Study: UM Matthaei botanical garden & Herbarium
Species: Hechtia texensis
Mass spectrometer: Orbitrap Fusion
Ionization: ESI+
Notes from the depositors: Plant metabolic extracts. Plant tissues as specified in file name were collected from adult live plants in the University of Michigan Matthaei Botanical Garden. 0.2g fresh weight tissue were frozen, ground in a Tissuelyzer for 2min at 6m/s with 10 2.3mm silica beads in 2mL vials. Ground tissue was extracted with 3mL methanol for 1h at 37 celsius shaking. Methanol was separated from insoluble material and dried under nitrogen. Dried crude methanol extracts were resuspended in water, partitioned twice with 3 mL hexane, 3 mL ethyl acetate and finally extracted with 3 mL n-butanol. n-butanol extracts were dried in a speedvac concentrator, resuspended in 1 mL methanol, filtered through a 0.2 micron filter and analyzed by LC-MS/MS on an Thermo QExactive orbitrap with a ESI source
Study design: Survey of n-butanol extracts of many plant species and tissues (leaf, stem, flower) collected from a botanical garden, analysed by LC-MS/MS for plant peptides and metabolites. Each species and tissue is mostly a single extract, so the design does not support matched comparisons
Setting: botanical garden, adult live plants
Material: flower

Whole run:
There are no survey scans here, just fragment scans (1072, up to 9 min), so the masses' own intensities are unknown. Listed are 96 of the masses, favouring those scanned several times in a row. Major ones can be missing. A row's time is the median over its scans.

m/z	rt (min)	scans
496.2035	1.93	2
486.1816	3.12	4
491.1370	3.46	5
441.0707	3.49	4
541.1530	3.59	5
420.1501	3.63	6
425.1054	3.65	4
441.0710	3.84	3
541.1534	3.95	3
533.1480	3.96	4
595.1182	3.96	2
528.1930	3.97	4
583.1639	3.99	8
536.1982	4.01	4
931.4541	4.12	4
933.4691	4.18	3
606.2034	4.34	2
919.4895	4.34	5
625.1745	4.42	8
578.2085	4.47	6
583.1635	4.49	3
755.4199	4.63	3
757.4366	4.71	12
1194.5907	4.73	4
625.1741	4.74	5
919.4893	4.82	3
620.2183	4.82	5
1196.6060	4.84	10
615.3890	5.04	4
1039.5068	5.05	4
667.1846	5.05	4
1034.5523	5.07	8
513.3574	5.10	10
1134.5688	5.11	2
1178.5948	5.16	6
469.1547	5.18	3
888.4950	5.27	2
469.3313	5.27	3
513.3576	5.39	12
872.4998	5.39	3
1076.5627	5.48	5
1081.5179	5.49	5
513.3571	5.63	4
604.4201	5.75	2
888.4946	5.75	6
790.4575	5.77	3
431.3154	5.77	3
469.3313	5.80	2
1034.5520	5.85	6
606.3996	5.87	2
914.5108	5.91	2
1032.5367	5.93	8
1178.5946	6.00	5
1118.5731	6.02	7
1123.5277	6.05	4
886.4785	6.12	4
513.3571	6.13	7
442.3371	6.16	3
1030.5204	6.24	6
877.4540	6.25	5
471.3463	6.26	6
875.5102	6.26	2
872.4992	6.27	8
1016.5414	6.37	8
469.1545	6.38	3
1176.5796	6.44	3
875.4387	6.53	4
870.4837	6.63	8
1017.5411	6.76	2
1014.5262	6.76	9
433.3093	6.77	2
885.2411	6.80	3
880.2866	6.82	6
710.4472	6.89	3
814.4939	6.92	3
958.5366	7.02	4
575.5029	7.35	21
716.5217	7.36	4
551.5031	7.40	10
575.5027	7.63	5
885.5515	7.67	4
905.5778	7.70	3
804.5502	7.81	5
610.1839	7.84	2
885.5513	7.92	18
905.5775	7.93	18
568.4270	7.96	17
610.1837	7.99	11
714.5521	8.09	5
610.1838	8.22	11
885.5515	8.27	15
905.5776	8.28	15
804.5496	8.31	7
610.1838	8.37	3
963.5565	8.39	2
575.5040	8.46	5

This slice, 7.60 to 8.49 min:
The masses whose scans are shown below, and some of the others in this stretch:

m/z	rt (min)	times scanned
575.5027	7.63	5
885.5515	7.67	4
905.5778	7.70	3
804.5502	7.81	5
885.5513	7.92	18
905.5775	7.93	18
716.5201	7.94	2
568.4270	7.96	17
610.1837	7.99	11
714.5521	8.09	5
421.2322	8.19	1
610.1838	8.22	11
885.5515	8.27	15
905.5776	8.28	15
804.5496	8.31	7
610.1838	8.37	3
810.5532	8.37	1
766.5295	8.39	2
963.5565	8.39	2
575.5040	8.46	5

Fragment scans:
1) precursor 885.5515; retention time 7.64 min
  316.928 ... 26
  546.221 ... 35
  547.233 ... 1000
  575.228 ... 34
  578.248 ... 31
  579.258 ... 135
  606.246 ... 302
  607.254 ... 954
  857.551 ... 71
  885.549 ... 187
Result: Tentatively Pheophytin-b, C=Cc1c(C)c2cc3nc(c4c5[nH]c(cc6nc(cc1[nH]2)C(C=O)=C6CC)c(C)c5C(=O)C4C(=O)OC)C(CCC(=O)OCC=C(C)CCCC(C)CCCC(C)CCCC(C)C)C3C or a related isomer (C55H72N4O6, [M+H]+). Likely class: Tetrapyrroles and derivatives.
Peaks:
  547.233 C33H31N4O4+
  579.258 C34H35N4O5+
  606.246 C35H34N4O6+•
  607.254 C35H35N4O6+
  885.549 precursor

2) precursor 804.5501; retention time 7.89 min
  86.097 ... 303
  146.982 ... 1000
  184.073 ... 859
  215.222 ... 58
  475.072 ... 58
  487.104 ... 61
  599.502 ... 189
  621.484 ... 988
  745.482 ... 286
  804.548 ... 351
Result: The ion is C46H79NO8P+. Likely class: Glycerophospholipids.
Peaks:
  86.097 C5H12N+
  184.073 C5H15NO4P+
  599.502 C39H67O4+
  621.484 C34H70O7P+
  745.482 C43H70O8P+
  804.548 precursor

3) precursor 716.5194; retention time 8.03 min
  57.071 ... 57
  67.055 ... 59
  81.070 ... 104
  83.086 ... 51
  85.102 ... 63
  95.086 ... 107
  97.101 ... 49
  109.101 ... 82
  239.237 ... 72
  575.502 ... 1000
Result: Fragments are those of a phosphatidylethanolamine. Mass fits PE 34:2, C39H74NO8P, as [M+H]+.
Peaks:
  57.071 C4H9+
  67.055 C5H7+
  81.070 C6H9+
  83.086 C6H11+
  85.102 C6H13+
  95.086 C7H11+
  97.101 C7H13+
  109.101 C8H13+
  239.237 C16H31O+
  575.502 C37H67O4+

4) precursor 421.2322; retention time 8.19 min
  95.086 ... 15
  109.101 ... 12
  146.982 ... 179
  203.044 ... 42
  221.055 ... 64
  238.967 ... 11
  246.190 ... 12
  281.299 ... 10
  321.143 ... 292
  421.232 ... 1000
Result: Ion C18H39NaO7P+, likely [M+Na]+ of C18H39O7P; structure open. Likely class: Organic phosphoric acids and derivatives.
Chance of each structure for C18H39O7P [M+Na]+:
  Tri(butoxyethyl)phosphate, CCCCOCCOP(=O)(OCCOCCCC)OCCOCCCC 0.17
  none of these 0.83
Peaks:
  95.086 C7H11+
  109.101 C8H13+
  146.982 C2H5NaO4P+
  203.044 C6H13NaO4P+
  221.055 C6H15NaO5P+
  321.143 C12H27NaO6P+
  421.232 precursor

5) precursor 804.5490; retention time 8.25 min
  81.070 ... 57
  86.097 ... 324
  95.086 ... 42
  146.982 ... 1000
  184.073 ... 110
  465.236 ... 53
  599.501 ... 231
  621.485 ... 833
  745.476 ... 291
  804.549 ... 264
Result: A weak lead: PC 36:4, C44H80NO8P, [M+Na]+.
Peaks:
  81.070 C6H9+
  86.097 C5H12N+
  95.086 C7H11+
  146.982 C2H5NaO4P+
  745.476 C41H71NaO8P+
  804.549 precursor

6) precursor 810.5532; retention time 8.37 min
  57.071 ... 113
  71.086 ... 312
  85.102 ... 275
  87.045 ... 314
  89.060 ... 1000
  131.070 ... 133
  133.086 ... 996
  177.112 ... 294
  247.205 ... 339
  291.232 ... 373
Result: Ion C41H80NO14+, likely [M+NH4]+ of C41H76O14; structure open. Likely class: Phenol ethers.
Chance of each structure for C41H76O14 [M+NH4]+:
  CCCCCCCCCc1ccc(OCCOCCOCCOCCOCCOCCOCCOCCOCCOCCOCCOCCOCCO)cc1 0.46
  CCCCCCC(C)(C)c1ccc(OCCOCCOCCOCCOCCOCCOCCOCCOCCOCCOCCOCCOCCO)cc1 0.07
  CCC(C)CCC(CC)c1ccc(OCCOCCOCCOCCOCCOCCOCCOCCOCCOCCOCCOCCOCCO)cc1 0.05
  CCCCCC(C)(CC)c1ccc(OCCOCCOCCOCCOCCOCCOCCOCCOCCOCCOCCOCCOCCO)cc1 0.04
  none of these 0.38
Peaks:
  57.071 C4H9+
  71.086 C5H11+
  85.102 C6H13+
  87.045 C4H7O2+
  89.060 C4H9O2+
  131.070 C6H11O3+
  133.086 C6H13O3+
  177.112 C8H17O4+
  247.205 C17H27O+
  291.232 C19H31O2+

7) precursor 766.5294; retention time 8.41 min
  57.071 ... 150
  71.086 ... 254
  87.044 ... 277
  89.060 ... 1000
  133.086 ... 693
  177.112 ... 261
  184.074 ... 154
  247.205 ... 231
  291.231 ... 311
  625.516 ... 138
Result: The ion is C39H76NO13+. Likely class: Phenol ethers.
Peaks:
  57.071 C4H9+
  71.086 C5H11+
  87.044 C4H7O2+
  89.060 C4H9O2+
  133.086 C6H13O3+
  177.112 C8H17O4+
  247.205 C17H27O+
  291.231 C19H31O2+

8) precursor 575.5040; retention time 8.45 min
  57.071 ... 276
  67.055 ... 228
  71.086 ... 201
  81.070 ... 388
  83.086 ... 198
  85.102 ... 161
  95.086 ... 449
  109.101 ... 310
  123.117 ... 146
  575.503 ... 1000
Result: The ion is C37H67O4+. Likely class: Glycerolipids.
Peaks:
  57.071 C4H9+
  67.055 C5H7+
  71.086 C5H11+
  81.070 C6H9+
  83.086 C6H11+
  85.102 C6H13+
  95.086 C7H11+
  109.101 C8H13+
  123.117 C9H15+
  575.503 precursor

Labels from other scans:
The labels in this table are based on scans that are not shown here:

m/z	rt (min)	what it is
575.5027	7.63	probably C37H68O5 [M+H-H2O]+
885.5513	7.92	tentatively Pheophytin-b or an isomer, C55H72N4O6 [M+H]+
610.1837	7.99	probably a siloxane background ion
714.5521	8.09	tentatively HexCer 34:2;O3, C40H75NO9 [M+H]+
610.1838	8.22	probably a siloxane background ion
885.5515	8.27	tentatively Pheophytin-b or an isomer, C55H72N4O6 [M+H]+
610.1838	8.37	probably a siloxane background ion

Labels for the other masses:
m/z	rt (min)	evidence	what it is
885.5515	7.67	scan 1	tentatively Pheophytin-b or an isomer, C55H72N4O6 [M+H]+
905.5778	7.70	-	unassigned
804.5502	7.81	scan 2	C46H79NO8P+
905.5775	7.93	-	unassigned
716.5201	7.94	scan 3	PE 34:2, C39H74NO8P [M+H]+
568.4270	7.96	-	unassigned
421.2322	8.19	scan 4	probably C18H39O7P [M+Na]+
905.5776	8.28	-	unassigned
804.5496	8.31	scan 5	tentatively PC 36:4, C44H80NO8P [M+Na]+
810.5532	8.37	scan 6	probably C41H76O14 [M+NH4]+
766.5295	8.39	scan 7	C39H76NO13+
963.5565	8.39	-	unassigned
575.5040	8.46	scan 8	C37H67O4+